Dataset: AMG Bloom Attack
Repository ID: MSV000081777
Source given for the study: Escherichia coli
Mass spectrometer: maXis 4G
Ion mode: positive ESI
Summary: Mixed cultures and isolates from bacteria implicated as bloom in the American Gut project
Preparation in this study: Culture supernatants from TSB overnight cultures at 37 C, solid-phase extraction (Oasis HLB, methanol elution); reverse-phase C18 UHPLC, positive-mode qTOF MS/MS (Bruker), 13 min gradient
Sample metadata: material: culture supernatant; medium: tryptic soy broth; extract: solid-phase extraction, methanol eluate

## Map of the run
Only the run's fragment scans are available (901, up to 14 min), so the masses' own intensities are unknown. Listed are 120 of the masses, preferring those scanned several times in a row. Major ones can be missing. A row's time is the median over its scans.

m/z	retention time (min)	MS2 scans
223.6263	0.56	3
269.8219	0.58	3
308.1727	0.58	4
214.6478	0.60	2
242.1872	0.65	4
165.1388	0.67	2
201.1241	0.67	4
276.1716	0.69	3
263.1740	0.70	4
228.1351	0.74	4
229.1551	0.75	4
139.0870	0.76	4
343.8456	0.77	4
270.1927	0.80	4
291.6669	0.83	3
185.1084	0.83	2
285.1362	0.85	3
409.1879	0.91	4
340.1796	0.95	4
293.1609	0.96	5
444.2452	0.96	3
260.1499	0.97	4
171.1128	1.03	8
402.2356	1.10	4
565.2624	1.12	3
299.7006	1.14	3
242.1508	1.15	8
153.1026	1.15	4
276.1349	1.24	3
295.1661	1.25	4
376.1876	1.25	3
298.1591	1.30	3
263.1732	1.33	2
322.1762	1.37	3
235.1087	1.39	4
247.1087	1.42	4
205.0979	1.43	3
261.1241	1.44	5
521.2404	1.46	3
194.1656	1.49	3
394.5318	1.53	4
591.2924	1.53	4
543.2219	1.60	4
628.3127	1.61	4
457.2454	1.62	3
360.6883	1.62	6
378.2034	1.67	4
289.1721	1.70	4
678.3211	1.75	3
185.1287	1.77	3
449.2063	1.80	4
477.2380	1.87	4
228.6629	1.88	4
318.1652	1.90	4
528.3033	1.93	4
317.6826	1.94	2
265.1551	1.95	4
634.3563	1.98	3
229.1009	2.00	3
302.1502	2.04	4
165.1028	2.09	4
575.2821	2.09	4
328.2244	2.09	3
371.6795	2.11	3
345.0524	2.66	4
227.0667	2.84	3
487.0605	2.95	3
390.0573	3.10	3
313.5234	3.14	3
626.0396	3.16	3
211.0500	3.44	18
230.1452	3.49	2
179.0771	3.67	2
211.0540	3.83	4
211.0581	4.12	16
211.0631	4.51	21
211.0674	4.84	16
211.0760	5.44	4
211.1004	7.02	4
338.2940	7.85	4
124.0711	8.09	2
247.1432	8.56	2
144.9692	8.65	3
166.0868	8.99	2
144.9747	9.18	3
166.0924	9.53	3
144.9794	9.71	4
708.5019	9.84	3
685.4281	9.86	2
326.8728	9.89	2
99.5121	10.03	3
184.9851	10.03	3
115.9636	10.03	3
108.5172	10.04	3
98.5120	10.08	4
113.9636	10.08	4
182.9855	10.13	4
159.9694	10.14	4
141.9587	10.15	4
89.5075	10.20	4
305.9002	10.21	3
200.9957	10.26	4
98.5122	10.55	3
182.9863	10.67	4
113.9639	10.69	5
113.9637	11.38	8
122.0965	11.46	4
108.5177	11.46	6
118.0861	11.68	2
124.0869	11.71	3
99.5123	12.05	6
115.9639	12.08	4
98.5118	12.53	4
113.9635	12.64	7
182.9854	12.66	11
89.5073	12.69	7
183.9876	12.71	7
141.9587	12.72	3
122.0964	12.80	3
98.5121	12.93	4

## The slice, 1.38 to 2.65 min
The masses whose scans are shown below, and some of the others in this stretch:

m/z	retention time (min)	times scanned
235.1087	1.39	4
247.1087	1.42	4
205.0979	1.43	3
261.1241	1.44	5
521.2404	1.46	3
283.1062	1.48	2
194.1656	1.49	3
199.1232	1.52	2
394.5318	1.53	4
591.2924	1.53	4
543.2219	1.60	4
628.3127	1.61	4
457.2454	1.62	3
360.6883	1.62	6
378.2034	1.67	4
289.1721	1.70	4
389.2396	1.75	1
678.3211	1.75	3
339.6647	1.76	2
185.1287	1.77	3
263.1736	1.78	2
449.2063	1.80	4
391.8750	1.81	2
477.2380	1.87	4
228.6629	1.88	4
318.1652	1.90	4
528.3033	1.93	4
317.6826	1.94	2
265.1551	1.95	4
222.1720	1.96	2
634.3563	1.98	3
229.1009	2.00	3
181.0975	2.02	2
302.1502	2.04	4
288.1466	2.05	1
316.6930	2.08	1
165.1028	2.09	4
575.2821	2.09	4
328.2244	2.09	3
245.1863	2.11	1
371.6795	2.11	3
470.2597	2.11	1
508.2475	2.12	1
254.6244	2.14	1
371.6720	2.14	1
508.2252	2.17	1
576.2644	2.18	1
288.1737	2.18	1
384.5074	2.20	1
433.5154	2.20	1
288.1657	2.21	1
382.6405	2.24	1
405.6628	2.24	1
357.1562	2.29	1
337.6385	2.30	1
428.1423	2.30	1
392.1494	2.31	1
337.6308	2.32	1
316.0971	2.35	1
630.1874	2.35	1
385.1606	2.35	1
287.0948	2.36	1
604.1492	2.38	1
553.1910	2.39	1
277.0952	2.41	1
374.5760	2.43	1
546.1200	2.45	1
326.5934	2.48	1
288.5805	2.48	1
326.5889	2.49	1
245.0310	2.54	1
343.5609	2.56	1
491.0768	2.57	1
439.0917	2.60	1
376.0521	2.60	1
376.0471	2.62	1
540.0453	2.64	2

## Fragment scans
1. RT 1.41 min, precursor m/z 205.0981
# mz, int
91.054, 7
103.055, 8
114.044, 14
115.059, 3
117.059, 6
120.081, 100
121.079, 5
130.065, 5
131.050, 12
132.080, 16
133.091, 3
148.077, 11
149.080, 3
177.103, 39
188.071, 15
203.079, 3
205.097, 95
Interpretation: Composition C11H13N2O2+; not identified further. Estimated probability 1.00. Likely class: Carboxylic acids and derivatives. May be an in-source fragment.
Fragment ions: 91.054 = C7H7+; 103.055 = C8H7+; 120.081 = C8H10N+ loss of C3H3NO2; 130.065 = C9H8N+ loss of C2H5NO2; 131.050 = C9H7O+ loss of C2H6N2O; 132.080 = C9H10N+ loss of C2H3NO2; 148.077 = C9H10NO+ loss of C2H3NO; 177.103 = C10H13N2O+ loss of CO; 188.071 = C11H10NO2+ loss of NH3; 205.097 = C11H13N2O2+ precursor

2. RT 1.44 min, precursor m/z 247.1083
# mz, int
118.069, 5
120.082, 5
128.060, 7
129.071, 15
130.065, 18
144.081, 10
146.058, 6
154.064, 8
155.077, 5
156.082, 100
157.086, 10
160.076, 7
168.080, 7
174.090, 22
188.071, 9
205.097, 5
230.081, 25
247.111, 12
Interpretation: Likely formula C13H14N2O3 ([M+H]+, ion C13H15N2O3+). Estimated probability 0.94.
Fragment ions: 120.082 = C8H10N+; 129.071 = C10H9+; 130.065 = C9H8N+; 144.081 = C10H10N+; 154.064 = C11H8N+ loss of C2H7NO3; 156.082 = C11H10N+ loss of C2H5NO3; 160.076 = C10H10NO+ loss of C3H5NO2; 168.080 = C12H10N+ loss of CH5NO3; 174.090 = C11H12NO+ loss of C2H3NO2; 188.071 = C11H10NO2+ loss of C2H5NO; 205.097 = C11H13N2O2+ loss of C2H2O; 230.081 = C13H12NO3+ loss of NH3
Chance of each structure for C13H14N2O3 [M+H]+: O=C(O)C1Cc2c([nH]c3ccccc23)C(CO)N1 0.50; O=C(O)C1Cc2c([nH]c3ccccc23)CN1CO 0.04; N-Acetyltryptophan, CC(=O)NC(Cc1c[nH]c2ccccc12)C(=O)O 0.03; not listed 0.43

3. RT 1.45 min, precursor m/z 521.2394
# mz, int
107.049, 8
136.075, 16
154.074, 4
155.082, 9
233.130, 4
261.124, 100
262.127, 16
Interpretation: Composition C28H33N4O6+; not identified further. Estimated probability 1.00. Likely class: Carboxylic acids and derivatives.
Fragment ions: 107.049 = C7H7O+; 136.075 = C8H10NO+; 155.082 = C7H11N2O2+

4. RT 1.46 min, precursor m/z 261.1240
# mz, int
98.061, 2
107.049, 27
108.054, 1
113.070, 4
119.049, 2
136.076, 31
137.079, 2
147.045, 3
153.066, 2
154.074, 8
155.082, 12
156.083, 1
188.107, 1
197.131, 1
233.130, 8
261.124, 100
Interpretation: Neutral formula C14H16N2O3 ([M+H]+); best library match cyclo(tyrosyl-prolyl), SMILES O=C1C(Cc2ccc(O)cc2)N=C(O)C2CCCN12. Class: Organic acids and derivatives > Carboxylic acids and derivatives.
Fragment ions: 98.061 = C5H8NO+; 107.049 = C7H7O+ hydroxybenzyl; 113.070 = C5H9N2O+; 119.049 = C8H7O+; 136.076 = C8H10NO+ tyrosine immonium; 147.045 = C9H7O2+; 153.066 = C7H9N2O2+; 155.082 = C7H11N2O2+; 188.107 = C12H14NO+ loss of C2H3NO2; 233.130 = C13H17N2O2+ loss of CO; 261.124 = C14H17N2O3+ precursor

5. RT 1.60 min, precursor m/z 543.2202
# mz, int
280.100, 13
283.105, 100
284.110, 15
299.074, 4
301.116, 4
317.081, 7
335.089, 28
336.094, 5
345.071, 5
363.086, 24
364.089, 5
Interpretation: Composition C28H32N4NaO6+; not identified further. Estimated probability 0.98. Likely class: Carboxylic acids and derivatives.
Fragment ions: 317.081 = C20H13O4+

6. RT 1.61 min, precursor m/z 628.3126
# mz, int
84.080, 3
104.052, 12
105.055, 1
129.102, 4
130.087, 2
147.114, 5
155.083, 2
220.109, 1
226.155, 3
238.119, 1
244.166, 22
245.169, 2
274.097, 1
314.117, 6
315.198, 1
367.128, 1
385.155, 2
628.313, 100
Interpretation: Likely formula C27H45N7O8S ([M+H]+, ion C27H46N7O8S+). Estimated probability 0.96. Likely class: Polypeptides.
Fragment ions: 84.080 = C5H10N+; 104.052 = C4H10NS+; 129.102 = C6H13N2O+; 130.087 = C6H12NO2+; 147.114 = C6H15N2O2+; 226.155 = C11H20N3O2+; 244.166 = C11H22N3O3+; 385.155 = C16H25N4O5S+; 628.313 = C27H46N7O8S+ precursor
Chance of each structure for C27H45N7O8S [M+H]+: CSCCC(NC(=O)C(C)NC(=O)C1CCC(=O)N1)C(=O)NC(C)C(=O)N1CCCC1C(=O)NC(CCCCN)C(=O)O (in silico) 0.20; not listed 0.80

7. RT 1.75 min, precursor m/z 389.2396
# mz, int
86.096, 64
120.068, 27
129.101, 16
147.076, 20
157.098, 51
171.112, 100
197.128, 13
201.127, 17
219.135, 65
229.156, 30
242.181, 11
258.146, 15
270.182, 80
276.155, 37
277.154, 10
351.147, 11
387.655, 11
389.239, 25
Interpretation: Likely formula C17H32N4O6 ([M+H]+, ion C17H33N4O6+). Estimated probability 0.92. Likely class: Polypeptides.
Fragment ions: 86.096 = C5H12N+; 129.101 = C6H13N2O+; 147.076 = C5H11N2O3+; 157.098 = C7H13N2O2+; 171.112 = C8H15N2O2+; 197.128 = C10H17N2O2+; 201.127 = C14H17O+; 219.135 = C9H19N2O4+; 270.182 = C13H24N3O3+; 276.155 = C11H22N3O5+; 277.154 = C15H21N2O3+; 389.239 = C17H33N4O6+ precursor

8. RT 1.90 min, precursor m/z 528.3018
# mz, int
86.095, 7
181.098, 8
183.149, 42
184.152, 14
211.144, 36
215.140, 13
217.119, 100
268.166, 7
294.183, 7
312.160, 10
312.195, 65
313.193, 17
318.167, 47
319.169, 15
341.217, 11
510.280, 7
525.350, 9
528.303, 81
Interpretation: Likely formula C24H41N5O8 ([M+H]+, ion C24H42N5O8+). Estimated probability 0.95. Likely class: Polypeptides.
Fragment ions: 86.095 = C5H12N+; 181.098 = C9H13N2O2+; 183.149 = C10H19N2O+; 211.144 = C11H19N2O2+; 217.119 = C9H17N2O4+; 268.166 = C13H22N3O3+; 294.183 = C15H24N3O3+; 313.193 = C12H29N2O7+; 528.303 = C24H42N5O8+ precursor
Chance of each structure for C24H41N5O8 [M+H]+: CCC(C)C(NC(=O)C1CCCN1)C(=O)NC(C(=O)N1CCCC1C(=O)NC(C(=O)O)C(C)O)C(C)O (in silico) 0.08; CC(C)CC(NC(=O)C1CCCN1)C(=O)NC(C(=O)N1CCCC1C(=O)NC(C(=O)O)C(C)O)C(C)O (in silico) 0.05; not listed 0.87

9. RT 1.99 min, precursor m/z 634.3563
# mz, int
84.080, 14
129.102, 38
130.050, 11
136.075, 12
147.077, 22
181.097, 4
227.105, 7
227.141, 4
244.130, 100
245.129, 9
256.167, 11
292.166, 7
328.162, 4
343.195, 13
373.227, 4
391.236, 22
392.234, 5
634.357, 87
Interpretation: Likely formula C30H47N7O8 ([M+H]+, ion C30H48N7O8+). Estimated probability 0.98. Likely class: Carboxylic acids and derivatives.
Fragment ions: 84.080 = C5H10N+; 129.102 = C6H13N2O+; 130.050 = C5H8NO3+; 136.075 = C8H10NO+; 147.077 = C5H11N2O3+; 227.141 = C16H19O+; 245.129 = C14H17N2O2+; 634.357 = C30H48N7O8+ precursor
Chance of each structure for C30H47N7O8 [M+H]+: CC(C)C(NC(=O)C(CCCCN)NC(=O)C(N)Cc1ccc(O)cc1)C(=O)N1CCCC1C(=O)NC(CCC(N)=O)C(=O)O (in silico) 0.21; CC(C)C(NC(=O)C(Cc1ccc(O)cc1)NC(=O)C(N)CCCCN)C(=O)N1CCCC1C(=O)NC(CCC(N)=O)C(=O)O (in silico) 0.04; not listed 0.75

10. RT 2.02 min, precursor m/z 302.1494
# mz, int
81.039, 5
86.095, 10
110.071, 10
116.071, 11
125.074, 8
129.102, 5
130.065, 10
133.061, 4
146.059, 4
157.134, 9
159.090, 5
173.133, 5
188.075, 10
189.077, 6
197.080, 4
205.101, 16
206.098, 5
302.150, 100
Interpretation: Tentative composition C16H20N3O3+. Estimated probability 0.61.
Fragment ions: 86.095 = C5H12N+; 110.071 = C5H8N3+; 116.071 = C5H10NO2+; 129.102 = C6H13N2O+; 130.065 = C9H8N+; 133.061 = C4H9N2O3+; 146.059 = C9H8NO+; 173.133 = C13H17+; 302.150 = C16H20N3O3+ precursor
Chance of each structure: prolyltryptophan, O=C(O)C(Cc1c[nH]c2ccccc12)NC(=O)C1CCCN1 as [M+H]+ 0.14; CC(O)CC(N)C(=O)NC(Cc1c[nH]c2ccccc12)C(=O)O as [M+H-H2O]+ (in silico) 0.03; not listed 0.83

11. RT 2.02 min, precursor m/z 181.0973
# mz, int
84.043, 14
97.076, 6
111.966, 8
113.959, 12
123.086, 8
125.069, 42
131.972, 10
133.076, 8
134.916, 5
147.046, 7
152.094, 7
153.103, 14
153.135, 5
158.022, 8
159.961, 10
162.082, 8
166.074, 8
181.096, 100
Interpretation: Tentative composition C9H13N2O2+. May be an in-source fragment. Estimated probability 0.83.
Fragment ions: 84.043 = C4H6NO+ loss of C5H7NO; 97.076 = C5H9N2+ loss of C4H4O2; 125.069 = C6H9N2O+ loss of C3H4O; 133.076 = C8H9N2+ loss of CH4O2; 153.103 = C8H13N2O+ loss of CO; 181.096 = C9H13N2O2+ precursor

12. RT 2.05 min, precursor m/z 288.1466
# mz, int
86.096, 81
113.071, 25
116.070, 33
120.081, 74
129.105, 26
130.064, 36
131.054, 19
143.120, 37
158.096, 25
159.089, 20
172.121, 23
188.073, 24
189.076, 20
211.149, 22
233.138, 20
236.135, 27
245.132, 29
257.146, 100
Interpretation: Fragments with one fitting formula: 158.096 C11H12N+, 120.081 C8H10N+, 116.070 C5H10NO2+, 113.071 C5H9N2O+, 86.096 C5H12N+. Commonly read as 120.081 (phenylalanine immonium), 86.096 (leucine or isoleucine immonium), though other structures fit.

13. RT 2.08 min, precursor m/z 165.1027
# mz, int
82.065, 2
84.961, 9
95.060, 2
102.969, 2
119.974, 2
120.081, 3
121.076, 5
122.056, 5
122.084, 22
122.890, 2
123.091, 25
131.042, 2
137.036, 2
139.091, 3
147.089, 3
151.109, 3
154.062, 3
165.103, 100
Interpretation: Likely formula C9H12N2O ([M+H]+, ion C9H13N2O+). Estimated probability 0.93. Likely class: Diazines. This scan alone may not settle the call.
Fragment ions: 82.065 = C5H8N+ loss of C4H5NO; 95.060 = C5H7N2+ loss of C4H6O; 120.081 = C8H10N+ loss of CH3NO; 121.076 = C7H9N2+ loss of C2H4O; 123.091 = C7H11N2+ loss of C2H2O; 165.103 = C9H13N2O+ precursor

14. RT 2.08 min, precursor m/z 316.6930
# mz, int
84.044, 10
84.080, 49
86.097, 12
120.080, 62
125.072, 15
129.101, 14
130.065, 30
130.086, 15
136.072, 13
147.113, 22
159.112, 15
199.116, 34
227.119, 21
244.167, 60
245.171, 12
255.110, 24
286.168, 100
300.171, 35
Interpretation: Fragments with one fitting formula: 86.097 C5H12N+, 84.080 C5H10N+, 84.044 C4H6NO+. Commonly read as 84.080 (lysine or pipecolate immonium), though other structures fit.

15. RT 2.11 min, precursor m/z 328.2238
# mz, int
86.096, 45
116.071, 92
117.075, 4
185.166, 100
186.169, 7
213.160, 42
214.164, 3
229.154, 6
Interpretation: Likely formula C16H29N3O4 ([M+H]+, ion C16H30N3O4+). Estimated probability 0.98. Likely class: Carboxylic acids and derivatives.
Fragment ions: 86.096 = C5H12N+; 116.071 = C5H10NO2+; 185.166 = C10H21N2O+; 213.160 = C11H21N2O2+; 229.154 = C11H21N2O3+ loss of C5H9NO
Chance of each structure for C16H29N3O4 [M+H]+: Ile-Val-Pro, CCC(C)C(N)C(=O)NC(C(=O)N1CCCC1C(=O)O)C(C)C 0.10; Val-Ile-Pro, CCC(C)C(NC(=O)C(N)C(C)C)C(=O)N1CCCC1C(=O)O 0.08; Leu-Val-Pro, CC(C)CC(N)C(=O)NC(C(=O)N1CCCC1C(=O)O)C(C)C 0.06; Val-Leu-Pro, CC(C)CC(NC(=O)C(N)C(C)C)C(=O)N1CCCC1C(=O)O 0.04; not listed 0.72

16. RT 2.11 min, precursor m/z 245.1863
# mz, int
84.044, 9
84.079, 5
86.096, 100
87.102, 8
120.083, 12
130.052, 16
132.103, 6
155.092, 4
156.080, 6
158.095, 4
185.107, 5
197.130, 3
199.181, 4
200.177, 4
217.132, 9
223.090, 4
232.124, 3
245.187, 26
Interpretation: Likely H-Ile-Leu-OH, CCC(C)C(N)C(=O)NC(CC(C)C)C(=O)O or a close isomer (C12H24N2O3, [M+H]+). Estimated probability 0.72. Likely class: Carboxylic acids and derivatives.
Fragment ions: 84.044 = C4H6NO+; 84.079 = C5H10N+; 86.096 = C5H12N+; 132.103 = C6H14NO2+; 199.181 = C11H23N2O+ loss of CH2O2; 245.187 = C12H25N2O3+ precursor

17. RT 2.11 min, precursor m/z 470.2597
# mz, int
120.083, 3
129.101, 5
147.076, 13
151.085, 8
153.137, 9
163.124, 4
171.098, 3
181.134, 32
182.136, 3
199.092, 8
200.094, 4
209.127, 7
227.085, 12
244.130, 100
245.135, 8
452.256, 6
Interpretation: Tentative composition C21H36N5O7+. Another ion of the same compound would help confirm this. Estimated probability 0.71.
Fragment ions: 129.101 = C6H13N2O+; 147.076 = C5H11N2O3+; 153.137 = C9H17N2+; 163.124 = C10H15N2+; 181.134 = C10H17N2O+; 199.092 = C5H15N2O6+; 209.127 = C11H17N2O2+; 244.130 = C10H18N3O4+

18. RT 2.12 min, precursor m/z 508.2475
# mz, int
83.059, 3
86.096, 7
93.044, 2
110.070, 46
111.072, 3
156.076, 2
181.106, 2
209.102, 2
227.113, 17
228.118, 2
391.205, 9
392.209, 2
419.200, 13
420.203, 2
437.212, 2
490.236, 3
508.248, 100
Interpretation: Likely formula C22H33N7O7 ([M+H]+, ion C22H34N7O7+). Estimated probability 0.93. Likely class: Polypeptides.
Fragment ions: 83.059 = C4H7N2+; 86.096 = C5H12N+; 110.070 = C5H8N3+; 419.200 = C19H27N6O5+ loss of C3H7NO2; 437.212 = C19H29N6O6+ loss of C3H5NO; 490.236 = C22H32N7O6+ loss of H2O; 508.248 = C22H34N7O7+ precursor
Chance of each structure for C22H33N7O7 [M+H]+: CCC(C)C(NC(=O)CNC(=O)C1CCC(=O)N1)C(=O)NC(Cc1cnc[nH]1)C(=O)NC(C)C(=O)O (in silico) 0.21; not listed 0.79

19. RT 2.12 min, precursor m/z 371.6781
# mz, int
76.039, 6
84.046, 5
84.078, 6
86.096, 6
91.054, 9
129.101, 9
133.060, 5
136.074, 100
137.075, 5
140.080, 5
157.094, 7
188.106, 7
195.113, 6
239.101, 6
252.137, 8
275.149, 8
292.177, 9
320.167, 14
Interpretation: Fragments with one fitting formula: 91.054 C7H7+, 86.096 C5H12N+, 76.039 C2H6NO2+.

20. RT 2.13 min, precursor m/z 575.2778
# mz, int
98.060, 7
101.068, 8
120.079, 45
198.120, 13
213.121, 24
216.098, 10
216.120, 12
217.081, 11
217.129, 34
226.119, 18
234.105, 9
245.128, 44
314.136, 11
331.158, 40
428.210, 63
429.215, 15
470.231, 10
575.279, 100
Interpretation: Likely NC(=O)CCC(NC(=O)C1CCCN1C(=O)C1CCCN1C(=O)C(N)Cc1ccccc1)C(=O)NC(CO)C(=O)O or a close isomer (C27H38N6O8, [M+H]+). Estimated probability 0.74. Likely class: Polypeptides.
Fragment ions: 98.060 = C5H8NO+; 120.079 = C8H10N+; 216.098 = C8H14N3O4+; 217.129 = C8H17N4O3+; 226.119 = C10H16N3O3+; 245.128 = C14H17N2O2+; 470.231 = C25H32N3O6+; 575.279 = C27H39N6O8+ precursor

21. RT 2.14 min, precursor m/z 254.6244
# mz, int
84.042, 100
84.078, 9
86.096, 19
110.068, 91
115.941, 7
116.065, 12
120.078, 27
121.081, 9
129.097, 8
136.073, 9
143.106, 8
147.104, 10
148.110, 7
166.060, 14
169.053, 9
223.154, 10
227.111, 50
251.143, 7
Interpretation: No annotation.

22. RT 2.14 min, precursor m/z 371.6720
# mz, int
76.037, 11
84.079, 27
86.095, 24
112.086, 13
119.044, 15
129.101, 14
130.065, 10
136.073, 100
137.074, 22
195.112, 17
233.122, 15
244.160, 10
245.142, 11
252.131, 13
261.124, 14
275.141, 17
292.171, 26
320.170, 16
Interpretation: Fragments with one fitting formula: 86.095 C5H12N+. Commonly read as 86.095 (leucine or isoleucine immonium), though other structures fit.

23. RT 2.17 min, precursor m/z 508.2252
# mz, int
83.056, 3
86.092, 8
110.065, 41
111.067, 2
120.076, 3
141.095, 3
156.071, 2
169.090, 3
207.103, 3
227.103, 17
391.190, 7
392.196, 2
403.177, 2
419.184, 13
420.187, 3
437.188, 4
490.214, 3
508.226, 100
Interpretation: C26H28F2N7O2+ fits the precursor's mass; [M+H]+ of C26H27F2N7O2. Structure not assigned.
Fragment ions: 120.076 = C3H10N3O2+; 169.090 = C4H11F2N4O+; 490.214 = C26H26F2N7O+ loss of H2O; 508.226 = C26H28F2N7O2+ precursor

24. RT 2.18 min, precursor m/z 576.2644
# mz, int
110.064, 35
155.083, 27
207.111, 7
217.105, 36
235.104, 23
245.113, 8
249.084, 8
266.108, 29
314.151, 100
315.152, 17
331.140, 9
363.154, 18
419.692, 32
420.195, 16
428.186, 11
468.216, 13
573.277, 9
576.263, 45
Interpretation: Tentative composition C25H39N5NaO9+. Another ion of the same compound would help confirm this. Estimated probability 0.85.

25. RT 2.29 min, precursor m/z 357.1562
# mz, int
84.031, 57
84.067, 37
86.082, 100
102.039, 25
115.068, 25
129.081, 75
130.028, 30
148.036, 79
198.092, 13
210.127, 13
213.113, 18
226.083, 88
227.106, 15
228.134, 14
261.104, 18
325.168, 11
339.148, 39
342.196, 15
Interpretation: Formula candidates: C16H26N2O5P+ 0.36.

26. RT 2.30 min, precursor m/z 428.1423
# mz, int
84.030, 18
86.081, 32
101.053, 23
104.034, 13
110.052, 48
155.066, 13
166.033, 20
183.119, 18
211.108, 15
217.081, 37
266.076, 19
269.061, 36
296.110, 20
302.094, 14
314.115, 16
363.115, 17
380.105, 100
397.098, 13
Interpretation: Mass differences fit CH5N to 397.098, C12H20O10 to 104.034.

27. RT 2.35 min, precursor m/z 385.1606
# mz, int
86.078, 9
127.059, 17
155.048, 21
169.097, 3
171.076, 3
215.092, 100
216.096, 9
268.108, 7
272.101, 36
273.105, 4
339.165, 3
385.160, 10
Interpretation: Formula candidates: C18H29N2O3S2+ 0.08.

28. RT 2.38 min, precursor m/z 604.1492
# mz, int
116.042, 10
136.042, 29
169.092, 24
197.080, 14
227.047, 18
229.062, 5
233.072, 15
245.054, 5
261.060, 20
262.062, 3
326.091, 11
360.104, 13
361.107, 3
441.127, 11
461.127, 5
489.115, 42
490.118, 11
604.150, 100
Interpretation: Formula candidates: C28H30NO12S+ 0.18.

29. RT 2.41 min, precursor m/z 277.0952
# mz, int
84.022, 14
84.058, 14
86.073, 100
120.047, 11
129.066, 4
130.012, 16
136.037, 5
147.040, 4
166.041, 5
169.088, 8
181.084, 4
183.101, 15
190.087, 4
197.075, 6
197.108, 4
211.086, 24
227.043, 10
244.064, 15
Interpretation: Formula candidates: C10H18N2O5P+ 0.09.

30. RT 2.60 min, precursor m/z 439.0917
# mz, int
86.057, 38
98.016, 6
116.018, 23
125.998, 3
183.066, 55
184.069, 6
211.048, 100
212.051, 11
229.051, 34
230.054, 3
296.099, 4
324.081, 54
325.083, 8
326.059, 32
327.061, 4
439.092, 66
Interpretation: Formula candidates: C17H19N4O8S+ 0.13.

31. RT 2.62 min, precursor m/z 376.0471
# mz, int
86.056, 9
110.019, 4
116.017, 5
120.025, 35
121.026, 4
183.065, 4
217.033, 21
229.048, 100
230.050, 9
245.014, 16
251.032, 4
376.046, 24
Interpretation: Unassigned.

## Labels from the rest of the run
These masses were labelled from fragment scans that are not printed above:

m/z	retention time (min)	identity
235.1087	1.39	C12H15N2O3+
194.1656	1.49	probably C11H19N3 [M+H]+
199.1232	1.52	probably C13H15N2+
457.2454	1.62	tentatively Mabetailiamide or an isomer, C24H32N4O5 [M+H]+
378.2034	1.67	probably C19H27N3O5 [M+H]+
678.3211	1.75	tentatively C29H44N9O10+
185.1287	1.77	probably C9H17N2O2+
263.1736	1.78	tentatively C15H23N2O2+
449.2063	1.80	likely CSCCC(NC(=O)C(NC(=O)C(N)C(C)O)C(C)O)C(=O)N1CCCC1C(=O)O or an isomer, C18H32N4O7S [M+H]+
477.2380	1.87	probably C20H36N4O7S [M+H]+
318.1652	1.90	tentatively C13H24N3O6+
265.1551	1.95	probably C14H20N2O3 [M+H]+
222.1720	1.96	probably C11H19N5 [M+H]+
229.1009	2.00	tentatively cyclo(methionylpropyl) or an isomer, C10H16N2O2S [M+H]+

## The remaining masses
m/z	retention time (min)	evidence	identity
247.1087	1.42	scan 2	probably C13H14N2O3 [M+H]+
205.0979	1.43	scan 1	C11H13N2O2+
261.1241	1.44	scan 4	putatively cyclo(tyrosyl-prolyl), C14H16N2O3 [M+H]+
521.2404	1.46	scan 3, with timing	probably [2M+H]+ of the molecule that gives 261.1241 (putatively cyclo(tyrosyl-prolyl))
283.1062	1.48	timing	probably [M+Na]+ of the molecule that gives 261.1241 (putatively cyclo(tyrosyl-prolyl))
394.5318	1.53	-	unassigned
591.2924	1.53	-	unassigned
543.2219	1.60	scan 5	C28H32N4NaO6+
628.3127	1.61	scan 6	probably C27H45N7O8S [M+H]+
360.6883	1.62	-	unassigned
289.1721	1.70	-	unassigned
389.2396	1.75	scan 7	probably C17H32N4O6 [M+H]+
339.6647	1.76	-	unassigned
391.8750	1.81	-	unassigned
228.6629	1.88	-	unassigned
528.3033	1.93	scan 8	probably C24H41N5O8 [M+H]+
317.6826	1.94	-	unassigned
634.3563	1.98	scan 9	probably C30H47N7O8 [M+H]+
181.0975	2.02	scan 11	tentatively C9H13N2O2+
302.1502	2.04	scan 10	tentatively C16H20N3O3+
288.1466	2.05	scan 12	unassigned
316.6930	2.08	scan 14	unassigned
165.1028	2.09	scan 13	probably C9H12N2O [M+H]+
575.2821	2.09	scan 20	likely NC(=O)CCC(NC(=O)C1CCCN1C(=O)C1CCCN1C(=O)C(N)Cc1ccccc1)C(=O)NC(CO)C(=O)O or an isomer, C27H38N6O8 [M+H]+
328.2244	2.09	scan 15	probably C16H29N3O4 [M+H]+
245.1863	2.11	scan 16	likely H-Ile-Leu-OH or an isomer, C12H24N2O3 [M+H]+
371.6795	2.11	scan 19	unassigned
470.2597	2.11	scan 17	tentatively C21H36N5O7+
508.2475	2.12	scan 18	probably C22H33N7O7 [M+H]+
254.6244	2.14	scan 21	unassigned
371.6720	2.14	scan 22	unassigned
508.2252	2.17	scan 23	probably C26H27F2N7O2 [M+H]+
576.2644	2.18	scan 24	tentatively C25H39N5NaO9+
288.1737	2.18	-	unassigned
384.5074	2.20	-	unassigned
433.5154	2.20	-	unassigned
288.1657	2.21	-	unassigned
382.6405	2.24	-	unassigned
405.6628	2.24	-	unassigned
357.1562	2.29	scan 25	unassigned
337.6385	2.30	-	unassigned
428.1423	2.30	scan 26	unassigned
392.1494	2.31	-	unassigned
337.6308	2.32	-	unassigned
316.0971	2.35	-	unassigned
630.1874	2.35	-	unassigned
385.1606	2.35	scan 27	unassigned
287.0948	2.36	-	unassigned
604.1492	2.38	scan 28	unassigned
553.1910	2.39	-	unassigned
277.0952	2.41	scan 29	unassigned
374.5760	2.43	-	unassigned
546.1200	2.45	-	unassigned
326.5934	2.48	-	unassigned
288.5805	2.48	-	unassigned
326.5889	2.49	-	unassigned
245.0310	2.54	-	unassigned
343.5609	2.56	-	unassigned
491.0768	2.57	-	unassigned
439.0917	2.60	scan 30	unassigned
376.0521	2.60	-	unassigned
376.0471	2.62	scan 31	unassigned
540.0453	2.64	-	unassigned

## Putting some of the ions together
- At 1.44 min, 3 masses probably come from one molecule, putatively cyclo(tyrosyl-prolyl) (C14H16N2O3): 261.1241 [M+H]+, 283.1062 [M+Na]+ and 521.2404 [2M+H]+.